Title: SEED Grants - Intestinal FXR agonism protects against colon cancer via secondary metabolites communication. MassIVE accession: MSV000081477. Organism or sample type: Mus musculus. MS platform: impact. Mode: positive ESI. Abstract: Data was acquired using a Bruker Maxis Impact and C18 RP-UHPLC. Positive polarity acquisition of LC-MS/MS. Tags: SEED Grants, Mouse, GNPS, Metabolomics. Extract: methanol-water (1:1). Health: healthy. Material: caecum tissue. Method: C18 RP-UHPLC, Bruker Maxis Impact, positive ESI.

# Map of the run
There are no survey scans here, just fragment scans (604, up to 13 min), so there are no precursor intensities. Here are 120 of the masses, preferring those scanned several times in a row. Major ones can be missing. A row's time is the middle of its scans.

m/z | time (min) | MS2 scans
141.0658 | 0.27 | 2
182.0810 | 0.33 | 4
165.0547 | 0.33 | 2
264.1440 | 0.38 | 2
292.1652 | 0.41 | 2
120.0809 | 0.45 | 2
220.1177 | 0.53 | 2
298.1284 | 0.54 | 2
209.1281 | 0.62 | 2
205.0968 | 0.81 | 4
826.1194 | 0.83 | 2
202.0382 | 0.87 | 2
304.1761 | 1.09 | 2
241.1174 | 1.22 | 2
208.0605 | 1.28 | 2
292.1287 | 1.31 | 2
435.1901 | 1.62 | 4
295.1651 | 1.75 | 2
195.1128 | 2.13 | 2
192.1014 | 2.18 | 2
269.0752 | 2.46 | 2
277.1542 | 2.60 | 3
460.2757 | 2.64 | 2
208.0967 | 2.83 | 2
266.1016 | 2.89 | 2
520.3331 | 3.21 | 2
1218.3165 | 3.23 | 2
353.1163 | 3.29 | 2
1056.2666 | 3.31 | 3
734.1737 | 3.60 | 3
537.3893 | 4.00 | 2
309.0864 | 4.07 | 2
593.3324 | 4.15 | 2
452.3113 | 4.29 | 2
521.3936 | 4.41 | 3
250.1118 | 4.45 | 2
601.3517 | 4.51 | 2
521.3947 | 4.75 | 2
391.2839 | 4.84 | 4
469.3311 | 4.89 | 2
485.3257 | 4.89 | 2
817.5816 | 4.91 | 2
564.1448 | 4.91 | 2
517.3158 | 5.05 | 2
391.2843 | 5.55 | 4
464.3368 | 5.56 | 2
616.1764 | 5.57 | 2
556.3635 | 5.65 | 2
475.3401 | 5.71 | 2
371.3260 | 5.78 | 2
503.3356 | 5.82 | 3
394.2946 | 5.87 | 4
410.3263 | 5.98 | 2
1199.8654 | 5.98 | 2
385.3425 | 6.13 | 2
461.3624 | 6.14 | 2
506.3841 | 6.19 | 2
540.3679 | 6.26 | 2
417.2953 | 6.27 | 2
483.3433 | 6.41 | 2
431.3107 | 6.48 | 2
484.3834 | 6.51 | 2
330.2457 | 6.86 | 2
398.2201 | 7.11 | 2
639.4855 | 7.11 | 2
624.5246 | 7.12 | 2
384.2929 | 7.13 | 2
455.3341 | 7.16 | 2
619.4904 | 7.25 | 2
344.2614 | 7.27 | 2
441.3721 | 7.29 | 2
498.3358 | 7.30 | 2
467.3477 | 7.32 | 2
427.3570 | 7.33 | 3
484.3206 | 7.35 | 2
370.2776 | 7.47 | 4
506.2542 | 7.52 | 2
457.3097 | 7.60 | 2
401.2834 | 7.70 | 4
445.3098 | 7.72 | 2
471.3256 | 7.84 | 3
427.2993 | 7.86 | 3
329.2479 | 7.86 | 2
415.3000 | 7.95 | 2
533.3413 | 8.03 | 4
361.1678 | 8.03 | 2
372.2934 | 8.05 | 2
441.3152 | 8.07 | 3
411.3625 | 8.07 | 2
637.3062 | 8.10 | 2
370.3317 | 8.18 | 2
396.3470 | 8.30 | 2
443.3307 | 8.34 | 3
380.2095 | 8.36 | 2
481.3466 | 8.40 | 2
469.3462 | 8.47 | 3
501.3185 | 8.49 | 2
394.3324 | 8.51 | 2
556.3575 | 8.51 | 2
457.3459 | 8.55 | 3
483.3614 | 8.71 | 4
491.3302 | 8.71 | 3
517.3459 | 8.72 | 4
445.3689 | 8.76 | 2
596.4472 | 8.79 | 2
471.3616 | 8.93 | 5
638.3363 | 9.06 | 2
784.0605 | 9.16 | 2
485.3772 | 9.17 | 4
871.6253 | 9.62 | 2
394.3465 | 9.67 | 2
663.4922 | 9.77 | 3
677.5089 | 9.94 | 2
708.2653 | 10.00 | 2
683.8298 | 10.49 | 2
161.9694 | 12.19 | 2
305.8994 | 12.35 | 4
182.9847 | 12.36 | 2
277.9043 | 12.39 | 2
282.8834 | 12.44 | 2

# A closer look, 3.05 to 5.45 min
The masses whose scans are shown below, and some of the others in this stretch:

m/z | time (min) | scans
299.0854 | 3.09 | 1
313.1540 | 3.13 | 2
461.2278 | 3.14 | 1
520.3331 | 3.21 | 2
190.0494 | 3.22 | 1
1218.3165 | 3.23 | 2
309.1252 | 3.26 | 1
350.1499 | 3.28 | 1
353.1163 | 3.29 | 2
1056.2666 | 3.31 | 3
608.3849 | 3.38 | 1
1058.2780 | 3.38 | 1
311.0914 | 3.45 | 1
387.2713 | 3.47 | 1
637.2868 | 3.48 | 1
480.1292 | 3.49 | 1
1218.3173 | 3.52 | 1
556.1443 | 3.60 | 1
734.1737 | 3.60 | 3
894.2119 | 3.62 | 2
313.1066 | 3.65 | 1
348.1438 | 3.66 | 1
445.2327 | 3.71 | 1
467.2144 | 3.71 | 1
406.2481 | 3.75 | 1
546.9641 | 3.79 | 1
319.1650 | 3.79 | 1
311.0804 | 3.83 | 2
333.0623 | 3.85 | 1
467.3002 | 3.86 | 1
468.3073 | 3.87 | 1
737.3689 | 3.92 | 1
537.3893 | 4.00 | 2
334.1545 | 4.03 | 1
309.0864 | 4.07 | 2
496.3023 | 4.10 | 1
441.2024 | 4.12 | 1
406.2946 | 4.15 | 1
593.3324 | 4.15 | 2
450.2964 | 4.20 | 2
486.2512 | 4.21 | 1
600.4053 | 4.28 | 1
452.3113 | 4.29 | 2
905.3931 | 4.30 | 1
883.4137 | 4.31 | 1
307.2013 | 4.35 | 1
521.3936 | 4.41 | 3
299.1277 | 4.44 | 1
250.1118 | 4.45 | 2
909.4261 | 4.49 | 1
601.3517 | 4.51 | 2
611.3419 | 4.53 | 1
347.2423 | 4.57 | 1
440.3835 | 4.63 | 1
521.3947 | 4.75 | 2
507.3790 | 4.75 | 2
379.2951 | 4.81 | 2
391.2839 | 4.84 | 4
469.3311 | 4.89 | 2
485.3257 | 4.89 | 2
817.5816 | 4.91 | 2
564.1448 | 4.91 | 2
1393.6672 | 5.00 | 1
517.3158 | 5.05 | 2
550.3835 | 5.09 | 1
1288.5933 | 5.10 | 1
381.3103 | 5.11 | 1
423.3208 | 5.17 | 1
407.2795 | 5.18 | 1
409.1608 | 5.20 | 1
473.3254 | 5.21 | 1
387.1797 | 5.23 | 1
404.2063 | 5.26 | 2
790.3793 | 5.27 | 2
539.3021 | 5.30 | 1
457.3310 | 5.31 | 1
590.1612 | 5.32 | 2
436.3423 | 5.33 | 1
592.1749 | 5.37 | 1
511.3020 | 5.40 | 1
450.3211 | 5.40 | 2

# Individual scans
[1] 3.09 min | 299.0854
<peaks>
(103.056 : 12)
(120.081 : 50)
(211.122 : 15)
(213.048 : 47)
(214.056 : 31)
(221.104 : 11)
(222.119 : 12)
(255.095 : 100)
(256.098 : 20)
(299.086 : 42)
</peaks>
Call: Tentative composition C16H15N2O2S+. A better scan would help confirm this.
Peaks: 120.081 C8H10N+ | 211.122 C14H15N2+ | 213.048 C12H9N2S+ | 214.056 C12H10N2S+• | 255.095 C15H15N2S+ | 299.086 C16H15N2O2S+ (precursor)

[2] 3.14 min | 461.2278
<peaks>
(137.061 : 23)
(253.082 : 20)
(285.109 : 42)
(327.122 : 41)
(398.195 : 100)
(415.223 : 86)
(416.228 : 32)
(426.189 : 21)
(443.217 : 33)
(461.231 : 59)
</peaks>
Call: Losses from the precursor: H2O to 443.217, CH2O2 to 415.223.

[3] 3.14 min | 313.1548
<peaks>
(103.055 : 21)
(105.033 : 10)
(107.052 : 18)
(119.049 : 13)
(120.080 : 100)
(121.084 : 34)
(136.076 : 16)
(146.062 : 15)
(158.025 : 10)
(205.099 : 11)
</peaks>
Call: Tentatively Phe-Phe, NC(Cc1ccccc1)C(=O)NC(Cc1ccccc1)C(=O)O or a related isomer (C18H20N2O3, [M+H]+). Likely class: Carboxylic acids and derivatives.
Peaks: 103.055 C8H7+ | 105.033 C7H5O+ | 119.049 C8H7O+ | 120.080 C8H10N+ | 136.076 C8H10NO+

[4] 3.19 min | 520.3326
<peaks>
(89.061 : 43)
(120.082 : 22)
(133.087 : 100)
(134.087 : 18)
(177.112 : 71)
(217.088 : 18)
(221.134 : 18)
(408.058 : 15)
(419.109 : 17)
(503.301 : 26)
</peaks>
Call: [M+NH4]+ of C22H46O12, probably undecaethylene glycol, OCCOCCOCCOCCOCCOCCOCCOCCOCCOCCOCCO.

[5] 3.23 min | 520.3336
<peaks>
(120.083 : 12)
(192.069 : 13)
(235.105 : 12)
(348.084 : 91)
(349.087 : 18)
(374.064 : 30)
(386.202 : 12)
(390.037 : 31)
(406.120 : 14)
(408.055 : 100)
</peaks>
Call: Tentative composition C22H50NO12+. A better scan would help confirm this. Some main peaks are unassigned, so the spectrum may be mixed.

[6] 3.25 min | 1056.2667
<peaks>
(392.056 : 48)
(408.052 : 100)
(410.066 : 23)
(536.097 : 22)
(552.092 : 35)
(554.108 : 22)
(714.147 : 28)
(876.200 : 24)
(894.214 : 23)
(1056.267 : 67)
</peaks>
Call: Losses from the precursor: C6H10O5 to 894.214.

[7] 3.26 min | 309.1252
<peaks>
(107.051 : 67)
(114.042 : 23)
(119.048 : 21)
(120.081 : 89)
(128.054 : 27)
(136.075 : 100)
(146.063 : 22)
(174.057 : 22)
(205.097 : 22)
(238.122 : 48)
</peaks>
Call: [M+H]+ of C15H20N2O3S; best candidate, uncertain: benzylpenilloic acid, CC1(C)SC(CNC(=O)Cc2ccccc2)NC1C(=O)O. A better scan would help confirm this.
Chance of each structure for C15H20N2O3S [M+H]+: benzylpenilloic acid, CC1(C)SC(CNC(=O)Cc2ccccc2)NC1C(=O)O 0.67 | not listed 0.33
Peaks: 119.048 C8H7O+ | 120.081 C8H10N+ | 136.075 C8H10NO+ | 146.063 C6H12NOS+ | 205.097 C11H13N2O2+

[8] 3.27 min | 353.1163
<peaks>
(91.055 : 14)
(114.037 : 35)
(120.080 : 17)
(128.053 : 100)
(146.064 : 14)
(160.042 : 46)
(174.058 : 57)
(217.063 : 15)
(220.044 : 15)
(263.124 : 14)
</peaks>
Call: [M+H]+ of C16H20N2O5S; best candidate, uncertain: Benzylpenicilloic acid, CC1(C)SC(C(NC(=O)Cc2ccccc2)C(=O)O)NC1C(=O)O. Likely class: Carboxylic acids and derivatives.
Chance of each structure for C16H20N2O5S [M+H]+: Benzylpenicilloic acid, CC1(C)SC(C(NC(=O)Cc2ccccc2)C(=O)O)NC1C(=O)O 0.67 | CC1(C)C(C(=O)O)N2C(=O)C(NC(=O)Cc3ccccc3)C2[SH]1O 0.07 | not listed 0.26
Peaks: 114.037 C5H8NS+ | 120.080 C8H10N+ | 128.053 C6H10NS+ | 146.064 C6H12NOS+ | 160.042 C6H10NO2S+ | 174.058 C7H12NO2S+ | 217.063 C8H13N2O3S+

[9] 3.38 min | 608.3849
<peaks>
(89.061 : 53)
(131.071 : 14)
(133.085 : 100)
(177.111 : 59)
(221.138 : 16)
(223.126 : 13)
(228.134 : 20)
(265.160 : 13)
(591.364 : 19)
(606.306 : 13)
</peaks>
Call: [M+NH4]+ of C26H54O14, probably HO-PEG13-OH, OCCOCCOCCOCCOCCOCCOCCOCCOCCOCCOCCOCCOCCO.

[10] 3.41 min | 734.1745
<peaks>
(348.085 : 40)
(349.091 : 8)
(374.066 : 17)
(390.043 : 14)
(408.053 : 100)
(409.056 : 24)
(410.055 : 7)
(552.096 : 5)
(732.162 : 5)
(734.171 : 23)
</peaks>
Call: Unassigned.

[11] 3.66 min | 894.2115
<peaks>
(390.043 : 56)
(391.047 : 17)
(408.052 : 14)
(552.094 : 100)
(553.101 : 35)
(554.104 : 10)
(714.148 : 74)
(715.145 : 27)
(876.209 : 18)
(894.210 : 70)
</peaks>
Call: Losses from the precursor: C6H12O6 to 714.148.

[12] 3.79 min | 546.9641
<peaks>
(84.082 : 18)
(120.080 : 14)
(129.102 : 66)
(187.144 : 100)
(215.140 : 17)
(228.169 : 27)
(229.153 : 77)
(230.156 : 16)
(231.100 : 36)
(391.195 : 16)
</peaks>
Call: Fragments with one fitting formula: 129.102 C6H13N2O+, 120.080 C8H10N+.

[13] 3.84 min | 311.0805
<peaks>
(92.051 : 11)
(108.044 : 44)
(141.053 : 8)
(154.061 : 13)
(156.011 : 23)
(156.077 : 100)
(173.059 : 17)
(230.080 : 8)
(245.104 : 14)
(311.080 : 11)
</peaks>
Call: [M+H]+ of C12H14N4O4S, probably Sulfadimethoxine, COc1cc(NS(=O)(=O)c2ccc(N)cc2)nc(OC)n1. Likely class: Benzene and substituted derivatives.
Chance of each structure for C12H14N4O4S [M+H]+: Sulfadimethoxine, COc1cc(NS(=O)(=O)c2ccc(N)cc2)nc(OC)n1 0.77 | sulphamoprine, COc1cc(OC)nc(NS(=O)(=O)c2ccc(N)cc2)n1 0.09 | Sulfadoxine, COc1ncnc(NS(=O)(=O)c2ccc(N)cc2)c1OC 0.05 | not listed 0.09
Peaks: 108.044 C6H6NO+ | 154.061 C6H8N3O2+ (*Nc1cc(OC)nc(OC)n1) | 156.011 C6H6NO2S+ (*S(=O)(=O)c1ccc(N)cc1) | 156.077 C6H10N3O2+ (*Nc1cc(OC)nc(OC)n1) | 245.104 C12H13N4O2+ | 311.080 C12H15N4O4S+ (precursor)

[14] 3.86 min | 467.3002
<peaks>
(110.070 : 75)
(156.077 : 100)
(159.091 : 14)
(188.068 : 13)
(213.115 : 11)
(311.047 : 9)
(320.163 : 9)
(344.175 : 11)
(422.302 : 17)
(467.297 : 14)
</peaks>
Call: Fragments with one fitting formula: 159.091 C10H11N2+, 156.077 C6H10N3O2+, 110.070 C5H8N3+. Commonly read as 110.070 (histidine immonium), though other structures fit.

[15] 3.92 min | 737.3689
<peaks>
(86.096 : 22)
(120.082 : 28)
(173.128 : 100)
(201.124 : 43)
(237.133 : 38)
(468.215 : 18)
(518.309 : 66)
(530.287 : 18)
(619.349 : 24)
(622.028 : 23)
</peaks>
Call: Fragments with one fitting formula: 86.096 C5H12N+. Commonly read as 86.096 (leucine or isoleucine immonium), though other structures fit.

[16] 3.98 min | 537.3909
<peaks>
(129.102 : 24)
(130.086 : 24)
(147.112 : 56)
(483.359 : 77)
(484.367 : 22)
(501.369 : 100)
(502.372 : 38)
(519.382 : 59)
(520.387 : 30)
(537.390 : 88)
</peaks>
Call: [M+H]+ of C30H52N2O6; best candidate, uncertain: Lys-CA, CC(CCC(=O)NC(CCCCN)C(=O)O)C1CCC2C3C(O)CC4CC(O)CCC4(C)C3CC(O)C12C. Likely class: Steroids and steroid derivatives.
Chance of each structure for C30H52N2O6 [M+H]+: Lys-CA, CC(CCC(=O)NC(CCCCN)C(=O)O)C1CCC2C3C(O)CC4CC(O)CCC4(C)C3CC(O)C12C 0.51 | not listed 0.49
Peaks: 129.102 C6H13N2O+ | 130.086 C6H12NO2+ | 147.112 C6H15N2O2+ | 483.359 C30H47N2O3+ | 484.367 C30H48N2O3+• | 501.369 C30H49N2O4+ | 520.387 C30H52N2O5+• | 537.390 C30H53N2O6+ (precursor)

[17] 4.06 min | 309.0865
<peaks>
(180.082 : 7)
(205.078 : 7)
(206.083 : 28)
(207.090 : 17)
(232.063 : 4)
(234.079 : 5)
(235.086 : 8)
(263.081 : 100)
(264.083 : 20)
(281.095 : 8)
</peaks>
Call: [M+H]+ of C17H12N2O4, probably Flazin, O=C(O)c1cc2c([nH]c3ccccc32)c(-c2ccc(CO)o2)n1. Likely class: Harmala alkaloids.
Chance of each structure for C17H12N2O4 [M+H]+: Flazin, O=C(O)c1cc2c([nH]c3ccccc32)c(-c2ccc(CO)o2)n1 0.81 | not listed 0.19
Peaks: 206.083 C14H10N2+• | 235.086 C15H11N2O+ | 263.081 C16H11N2O2+

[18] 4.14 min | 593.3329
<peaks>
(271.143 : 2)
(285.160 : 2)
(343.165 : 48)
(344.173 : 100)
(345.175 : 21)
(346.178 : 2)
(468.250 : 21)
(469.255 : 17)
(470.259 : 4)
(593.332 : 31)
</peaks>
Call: Ion C33H45N4O6+, likely [M+H]+ of C33H44N4O6; structure open. Likely class: Tetrapyrroles and derivatives.
Chance of each structure for C33H44N4O6 [M+H]+: CCC1=C(C)C(Cc2[nH]c(C=C3N=C(CC4NC(=O)C(C)C4CC)C(C)=C3CCC(=O)O)c(CCC(=O)O)c2C)NC1=O (in silico) 0.16 | not listed 0.84
Peaks: 343.165 C19H23N2O4+ | 344.173 C19H24N2O4+• | 468.250 C26H34N3O5+ | 469.255 C26H35N3O5+• | 593.332 C33H45N4O6+ (precursor)

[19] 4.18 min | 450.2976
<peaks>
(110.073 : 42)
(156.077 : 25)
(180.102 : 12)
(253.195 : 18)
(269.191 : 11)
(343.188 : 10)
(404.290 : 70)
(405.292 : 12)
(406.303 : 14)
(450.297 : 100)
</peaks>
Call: The ion is C24H40N3O5+. A better scan would help confirm this.
Peaks: 156.077 C6H10N3O2+ | 180.102 C10H14NO2+ | 253.195 C19H25+ | 269.191 C19H25O+ | 404.290 C23H38N3O3+ | 450.297 C24H40N3O5+ (precursor)

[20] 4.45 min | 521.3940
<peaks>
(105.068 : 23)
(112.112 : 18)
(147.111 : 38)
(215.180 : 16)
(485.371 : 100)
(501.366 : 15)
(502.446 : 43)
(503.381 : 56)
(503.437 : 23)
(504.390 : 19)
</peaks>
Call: Ion C30H53N2O5+, likely [M+H]+ of C30H52N2O5; structure open.

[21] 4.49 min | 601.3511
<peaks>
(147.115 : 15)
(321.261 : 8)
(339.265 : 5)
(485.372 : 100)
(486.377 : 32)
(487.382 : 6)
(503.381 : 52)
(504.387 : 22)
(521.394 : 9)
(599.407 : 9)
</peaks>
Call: Ion C30H53N2O8S+, likely [M+H]+ of C30H52N2O8S; structure open.

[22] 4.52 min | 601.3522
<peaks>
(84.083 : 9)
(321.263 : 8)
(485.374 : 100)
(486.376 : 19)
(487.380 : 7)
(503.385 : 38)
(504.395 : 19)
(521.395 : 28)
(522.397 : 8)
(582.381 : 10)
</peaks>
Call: Ion C30H53N2O8S+, likely [M+H]+ of C30H52N2O8S; structure open.

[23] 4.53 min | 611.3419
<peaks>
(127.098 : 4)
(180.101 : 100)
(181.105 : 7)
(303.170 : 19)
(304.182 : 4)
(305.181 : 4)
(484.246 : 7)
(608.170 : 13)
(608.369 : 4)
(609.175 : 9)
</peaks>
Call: Ion C33H47N4O7+, likely [M+H]+ of C33H46N4O7; structure open. A better scan would help confirm this.
Peaks: 127.098 C5H11N4+ | 180.101 C10H14NO2+ | 303.170 C17H23N2O3+ | 305.181 C12H25N4O5+ | 484.246 C31H34NO4+

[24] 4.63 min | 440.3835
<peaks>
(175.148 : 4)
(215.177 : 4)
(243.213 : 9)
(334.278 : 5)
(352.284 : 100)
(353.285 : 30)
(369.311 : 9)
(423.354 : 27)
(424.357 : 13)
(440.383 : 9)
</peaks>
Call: Ion C25H50N3O3+, likely [M+H]+ of C25H49N3O3; structure open.
Peaks: 175.148 C13H19+ | 352.284 C21H38NO3+ | 369.311 C21H41N2O3+ | 440.383 C25H50N3O3+ (precursor)

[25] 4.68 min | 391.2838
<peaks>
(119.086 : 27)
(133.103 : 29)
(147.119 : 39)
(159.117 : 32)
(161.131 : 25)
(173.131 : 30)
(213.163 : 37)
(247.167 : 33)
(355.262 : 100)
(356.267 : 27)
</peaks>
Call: The ion is C24H39O4+. A better scan would help confirm this.

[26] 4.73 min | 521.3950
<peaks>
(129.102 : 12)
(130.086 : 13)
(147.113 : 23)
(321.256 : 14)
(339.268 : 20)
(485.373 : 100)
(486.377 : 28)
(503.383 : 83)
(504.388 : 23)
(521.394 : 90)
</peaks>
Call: Putatively Lys-DCA (C30H52N2O5, [M+H]+): CC(CCC(=O)NC(CCCCN)C(=O)O)C1CCC2C3CCC4CC(O)CCC4(C)C3CC(O)C12C Alternative with the same formula: Lys-CDCA (CC(CCC(=O)NC(CCCCN)C(=O)O)C1CCC2C3C(O)CC4CC(O)CCC4(C)C3CCC12C).
Peaks: 129.102 C6H13N2O+ | 130.086 C6H12NO2+ | 147.113 C6H15N2O2+ | 485.373 C30H49N2O3+ | 503.383 C30H51N2O4+ | 521.394 C30H53N2O5+ (precursor)

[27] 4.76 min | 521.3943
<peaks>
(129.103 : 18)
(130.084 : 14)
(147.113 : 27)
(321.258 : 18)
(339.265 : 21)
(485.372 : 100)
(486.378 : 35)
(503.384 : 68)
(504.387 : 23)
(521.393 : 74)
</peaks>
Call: Level 2: Lys-DCA | C30H52N2O5 | [M+H]+ | CC(CCC(=O)NC(CCCCN)C(=O)O)C1CCC2C3CCC4CC(O)CCC4(C)C3CC(O)C12C Alternative with the same formula: Lys-CDCA (CC(CCC(=O)NC(CCCCN)C(=O)O)C1CCC2C3C(O)CC4CC(O)CCC4(C)C3CCC12C).
Peaks: 147.113 C6H15N2O2+ | 485.372 C30H49N2O3+ | 503.384 C30H51N2O4+ | 521.393 C30H53N2O5+ (precursor)

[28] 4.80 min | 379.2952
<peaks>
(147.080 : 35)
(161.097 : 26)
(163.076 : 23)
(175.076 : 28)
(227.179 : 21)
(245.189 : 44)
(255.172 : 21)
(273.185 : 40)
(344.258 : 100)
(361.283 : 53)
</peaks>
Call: Tentative composition C22H39N2O3+.
Peaks: 147.080 C10H11O+ | 161.097 C11H13O+ | 163.076 C10H11O2+ | 175.076 C11H11O2+ | 245.189 C17H25O+ | 344.258 C22H34NO2+ | 361.283 C22H37N2O2+

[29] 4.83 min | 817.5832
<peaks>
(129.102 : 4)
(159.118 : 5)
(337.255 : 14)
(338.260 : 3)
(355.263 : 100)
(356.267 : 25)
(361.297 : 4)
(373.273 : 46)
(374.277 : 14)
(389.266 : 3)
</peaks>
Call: The ion is C48H81O10+.
Peaks: 355.263 C24H35O2+ | 373.273 C24H37O3+

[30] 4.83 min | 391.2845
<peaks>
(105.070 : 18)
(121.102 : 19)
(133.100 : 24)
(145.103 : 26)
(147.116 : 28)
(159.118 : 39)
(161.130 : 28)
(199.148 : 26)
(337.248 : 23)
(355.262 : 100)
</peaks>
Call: The ion is C24H39O4+. Likely class: Steroids and steroid derivatives. A better scan would help confirm this.
Chance of each structure: 7alpha-hydroxy-3-oxo-5beta-cholan-24-oate, CC(CCC(=O)O)C1CCC2C3C(O)CC4CC(=O)CCC4(C)C3CCC12C as [M+H]+ 0.16 | Apocholic acid, CC(CCC(=O)O)C1CCC2=C3CCC4CC(O)CCC4(C)C3CC(O)C21C as [M+H]+ 0.10 | Muricholic acid, CC(CCC(=O)O)C1CCC2C3C(O)C(O)C4CC(O)CCC4(C)C3CCC12C as [M+H-H2O]+ 0.05 | 3beta,6beta-Dihydroxychol-4-en-24-oic Acid, CC(CCC(=O)O)C1CCC2C3CC(O)C4=CC(O)CCC4(C)C3CCC12C as [M+H]+ 0.05 | not listed 0.64
Peaks: 105.070 C8H9+ | 147.116 C11H15+ | 199.148 C15H19+ | 355.262 C24H35O2+

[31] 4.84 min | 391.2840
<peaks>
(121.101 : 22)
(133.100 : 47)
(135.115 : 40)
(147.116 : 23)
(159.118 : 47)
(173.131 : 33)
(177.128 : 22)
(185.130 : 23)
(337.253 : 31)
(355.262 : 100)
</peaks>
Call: The ion is C24H39O4+. Likely class: Steroids and steroid derivatives.
Peaks: 121.101 C9H13+ | 133.100 C10H13+ | 147.116 C11H15+ | 177.128 C12H17O+ | 337.253 C24H33O+ | 355.262 C24H35O2+

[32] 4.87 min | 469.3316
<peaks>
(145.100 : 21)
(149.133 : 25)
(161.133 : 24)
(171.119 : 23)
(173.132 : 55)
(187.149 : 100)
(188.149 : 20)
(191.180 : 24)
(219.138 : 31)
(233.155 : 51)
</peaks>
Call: Ion C30H45O4+, likely [M+H]+ of C30H44O4; structure open. A better scan would help confirm this.
Peaks: 145.100 C11H13+ | 149.133 C11H17+ | 161.133 C12H17+ | 173.132 C13H17+ | 187.149 C14H19+ | 191.180 C14H23+ | 219.138 C14H19O2+

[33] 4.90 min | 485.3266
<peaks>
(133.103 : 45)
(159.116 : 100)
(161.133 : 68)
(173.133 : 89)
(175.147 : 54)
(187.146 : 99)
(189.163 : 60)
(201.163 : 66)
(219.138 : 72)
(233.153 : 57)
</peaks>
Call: Ion C30H45O5+, likely [M+H]+ of C30H44O5; structure open.
Peaks: 159.116 C12H15+ | 173.133 C13H17+ | 175.147 C13H19+ | 189.163 C14H21+ | 201.163 C15H21+ | 219.138 C14H19O2+ | 233.153 C15H21O2+

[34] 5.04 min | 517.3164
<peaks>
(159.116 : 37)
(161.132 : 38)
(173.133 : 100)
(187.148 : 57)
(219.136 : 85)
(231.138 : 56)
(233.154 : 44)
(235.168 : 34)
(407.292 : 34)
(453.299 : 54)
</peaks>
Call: Ion C30H45O7+, likely [M+H]+ of C30H44O7; structure open.
Peaks: 159.116 C12H15+ | 161.132 C12H17+ | 173.133 C13H17+ | 187.148 C14H19+ | 231.138 C15H19O2+ | 233.154 C15H21O2+ | 235.168 C15H23O2+ | 407.292 C28H39O2+ | 453.299 C29H41O4+

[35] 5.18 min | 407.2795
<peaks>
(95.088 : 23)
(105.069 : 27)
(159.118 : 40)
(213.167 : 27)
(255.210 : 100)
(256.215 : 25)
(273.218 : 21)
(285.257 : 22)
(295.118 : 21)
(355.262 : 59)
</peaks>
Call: Tentative composition C24H39O5+.

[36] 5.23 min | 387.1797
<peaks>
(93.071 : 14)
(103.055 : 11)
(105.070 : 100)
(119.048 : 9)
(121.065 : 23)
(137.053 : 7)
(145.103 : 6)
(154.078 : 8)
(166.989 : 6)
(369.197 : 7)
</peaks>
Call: [M+H]+ of C22H26O6; best candidate, uncertain: Cc1ccc(C2OC3COC(c4ccc(C)cc4)OC3C(C(O)CO)O2)cc1.
Chance of each structure for C22H26O6 [M+H]+: Cc1ccc(C2OC3COC(c4ccc(C)cc4)OC3C(C(O)CO)O2)cc1 0.54 | Cc1cccc(C2OC3COC(c4cccc(C)c4)OC3C(C(O)CO)O2)c1 0.06 | Cc1ccc(C2OC3COC(c4ccccc4C)OC3C(C(O)CO)O2)cc1 0.04 | not listed 0.36
Peaks: 93.071 C7H9+ | 103.055 C8H7+ | 105.070 C8H9+ | 121.065 C8H9O+

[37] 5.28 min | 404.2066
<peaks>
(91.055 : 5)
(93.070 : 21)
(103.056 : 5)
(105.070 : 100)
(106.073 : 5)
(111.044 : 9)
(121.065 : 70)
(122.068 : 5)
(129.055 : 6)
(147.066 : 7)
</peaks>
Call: Comes out with scan 36, and together they fit one molecule, C22H26O6, as [M+H]+ there and [M+NH4]+ here. That would make the ion C22H30NO6+.
Chance of each structure for C22H26O6 [M+NH4]+: Cc1ccc(C2OC3COC(c4ccc(C)cc4)OC3C(C(O)CO)O2)cc1 0.47 | Cc1ccc(C2OCC(C(O)C(O)C3COC(c4ccc(C)cc4)O3)O2)cc1 0.09 | Cc1ccccc1C1OC2COC(c3ccccc3C)OC2C(C(O)CO)O1 0.04 | Cc1ccc(C2OCC(C3OC(c4ccc(C)cc4)OC3C(O)CO)O2)cc1 0.03 | not listed 0.37
Peaks: 91.055 C7H7+ | 93.070 C7H9+ | 105.070 C8H9+ | 111.044 C6H7O2+ | 121.065 C8H9O+ | 129.055 C6H9O3+ | 147.066 C6H11O4+

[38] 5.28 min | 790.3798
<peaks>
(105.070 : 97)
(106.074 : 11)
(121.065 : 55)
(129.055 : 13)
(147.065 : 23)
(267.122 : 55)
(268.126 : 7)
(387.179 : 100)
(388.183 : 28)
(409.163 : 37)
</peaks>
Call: Elutes with scan 36, and the two masses fit one molecule, C22H26O6, as [M+H]+ there and [2M+NH4]+ here. The ion is then C44H56NO12+.
Peaks: 105.070 C8H9+ | 121.065 C8H9O+ | 129.055 C6H9O3+ | 147.065 C6H11O4+ | 267.122 C14H19O5+ | 387.179 C22H27O6+ | 409.163 C24H25O6+

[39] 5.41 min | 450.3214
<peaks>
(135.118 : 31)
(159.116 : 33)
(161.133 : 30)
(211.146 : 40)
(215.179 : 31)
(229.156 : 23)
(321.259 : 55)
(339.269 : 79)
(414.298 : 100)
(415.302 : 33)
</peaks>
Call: [M+H]+, C26H43NO5, C1C(O)CCC2(C)C1CCC1C2CC(O)C2(C)C(C(C)CCC(=O)NCC(=O)O)CCC12, glycodeoxycholic acid [level 2]. Compound class: Lipids and lipid-like molecules > Steroids and steroid derivatives.
Peaks: 159.116 C12H15+ | 161.133 C12H17+ | 215.179 C16H23+ | 339.269 C24H35O+ | 414.298 C26H40NO3+

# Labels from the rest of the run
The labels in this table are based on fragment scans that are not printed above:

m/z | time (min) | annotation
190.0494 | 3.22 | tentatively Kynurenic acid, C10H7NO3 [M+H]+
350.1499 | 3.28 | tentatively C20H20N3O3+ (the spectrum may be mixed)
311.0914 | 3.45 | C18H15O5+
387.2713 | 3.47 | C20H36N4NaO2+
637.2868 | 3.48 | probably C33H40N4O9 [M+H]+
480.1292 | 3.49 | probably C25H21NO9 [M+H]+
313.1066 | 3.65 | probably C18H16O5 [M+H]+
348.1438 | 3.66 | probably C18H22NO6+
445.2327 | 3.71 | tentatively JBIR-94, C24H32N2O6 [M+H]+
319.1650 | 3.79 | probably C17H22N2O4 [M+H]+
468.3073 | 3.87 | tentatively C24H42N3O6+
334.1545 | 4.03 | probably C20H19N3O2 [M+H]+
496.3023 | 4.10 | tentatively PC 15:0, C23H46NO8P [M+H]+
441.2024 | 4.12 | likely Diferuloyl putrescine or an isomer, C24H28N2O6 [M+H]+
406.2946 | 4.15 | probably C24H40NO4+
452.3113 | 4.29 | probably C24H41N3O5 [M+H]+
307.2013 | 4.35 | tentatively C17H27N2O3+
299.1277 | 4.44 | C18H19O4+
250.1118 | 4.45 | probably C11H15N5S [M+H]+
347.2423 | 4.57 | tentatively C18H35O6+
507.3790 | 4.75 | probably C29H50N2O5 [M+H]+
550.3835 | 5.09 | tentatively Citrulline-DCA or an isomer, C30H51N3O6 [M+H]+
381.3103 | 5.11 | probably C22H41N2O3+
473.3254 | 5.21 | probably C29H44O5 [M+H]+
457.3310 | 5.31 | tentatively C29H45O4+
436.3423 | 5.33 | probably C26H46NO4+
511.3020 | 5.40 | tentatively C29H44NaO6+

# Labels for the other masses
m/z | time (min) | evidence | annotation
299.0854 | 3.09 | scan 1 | tentatively C16H15N2O2S+
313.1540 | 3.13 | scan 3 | tentatively Phe-Phe or an isomer, C18H20N2O3 [M+H]+
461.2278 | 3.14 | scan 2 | unassigned
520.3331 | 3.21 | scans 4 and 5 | likely undecaethylene glycol, C22H46O12 [M+NH4]+, usually a lab contaminant
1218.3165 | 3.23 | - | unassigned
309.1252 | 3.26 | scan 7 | tentatively benzylpenilloic acid, C15H20N2O3S [M+H]+
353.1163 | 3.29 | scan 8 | tentatively Benzylpenicilloic acid, C16H20N2O5S [M+H]+
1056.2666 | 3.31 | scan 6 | unassigned
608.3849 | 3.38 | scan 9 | likely HO-PEG13-OH, C26H54O14 [M+NH4]+, usually a lab contaminant
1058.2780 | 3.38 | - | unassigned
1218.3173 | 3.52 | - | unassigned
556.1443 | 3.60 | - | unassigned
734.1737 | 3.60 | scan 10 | unassigned
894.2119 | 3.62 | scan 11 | unassigned
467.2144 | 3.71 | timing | probably [M+Na]+ of the molecule that gives 445.2327 (tentatively JBIR-94)
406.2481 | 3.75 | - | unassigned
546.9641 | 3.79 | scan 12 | unassigned
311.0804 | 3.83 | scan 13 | likely Sulfadimethoxine, C12H14N4O4S [M+H]+, often an added standard
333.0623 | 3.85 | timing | probably [M+Na]+ of the molecule that gives 311.0804 (likely Sulfadimethoxine), often an added standard
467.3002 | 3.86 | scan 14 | unassigned
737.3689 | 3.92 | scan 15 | unassigned
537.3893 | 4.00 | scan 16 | tentatively Lys-CA, C30H52N2O6 [M+H]+
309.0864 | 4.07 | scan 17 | likely Flazin, C17H12N2O4 [M+H]+
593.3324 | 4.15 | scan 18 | probably C33H44N4O6 [M+H]+
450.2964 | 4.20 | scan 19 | probably C24H40N3O5+
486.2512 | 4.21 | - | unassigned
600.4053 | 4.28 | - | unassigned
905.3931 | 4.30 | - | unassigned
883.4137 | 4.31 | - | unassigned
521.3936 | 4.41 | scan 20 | probably C30H52N2O5 [M+H]+
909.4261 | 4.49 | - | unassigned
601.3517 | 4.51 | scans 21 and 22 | probably C30H52N2O8S [M+H]+
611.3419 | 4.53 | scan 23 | probably C33H46N4O7 [M+H]+
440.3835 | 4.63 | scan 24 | probably C25H49N3O3 [M+H]+
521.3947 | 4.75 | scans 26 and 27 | putatively Lys-DCA or an isomer, C30H52N2O5 [M+H]+
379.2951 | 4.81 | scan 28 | tentatively C22H39N2O3+
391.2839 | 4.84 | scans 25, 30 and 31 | probably C24H39O4+
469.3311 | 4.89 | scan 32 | probably C30H44O4 [M+H]+
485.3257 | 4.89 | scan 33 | probably C30H44O5 [M+H]+
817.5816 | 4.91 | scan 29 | C48H81O10+
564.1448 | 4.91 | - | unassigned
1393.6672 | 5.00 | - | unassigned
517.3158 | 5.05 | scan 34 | probably C30H44O7 [M+H]+
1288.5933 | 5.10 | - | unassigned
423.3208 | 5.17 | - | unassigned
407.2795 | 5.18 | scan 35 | tentatively C24H39O5+
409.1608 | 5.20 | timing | probably [M+Na]+ of the molecule that gives 387.1797 (C22H26O6)
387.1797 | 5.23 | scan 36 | tentatively Cc1ccc(C2OC3COC(c4ccc(C)cc4)OC3C(C(O)CO)O2)cc1, C22H26O6 [M+H]+
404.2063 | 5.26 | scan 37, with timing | probably [M+NH4]+ of the molecule that gives 387.1797 (C22H26O6)
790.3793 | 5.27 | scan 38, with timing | probably [2M+NH4]+ of the molecule that gives 387.1797 (C22H26O6)
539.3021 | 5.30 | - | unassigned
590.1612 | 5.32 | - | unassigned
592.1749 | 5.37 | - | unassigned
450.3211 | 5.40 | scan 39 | putatively glycodeoxycholic acid, C26H43NO5 [M+H]+

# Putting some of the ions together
- At 3.71 min, 2 masses probably come from one molecule, tentatively JBIR-94 (C24H32N2O6): 445.2327 [M+H]+ and 467.2144 [M+Na]+.
- At 3.83 min, 2 masses probably come from one molecule, likely Sulfadimethoxine (C12H14N4O4S), often an added standard: 311.0804 [M+H]+ and 333.0623 [M+Na]+.
- At 5.23 min, 4 masses probably come from one molecule, tentatively Cc1ccc(C2OC3COC(c4ccc(C)cc4)OC3C(C(O)CO)O2)cc1 (C22H26O6): 387.1797 [M+H]+, 409.1608 [M+Na]+, 404.2063 [M+NH4]+ and 790.3793 [2M+NH4]+.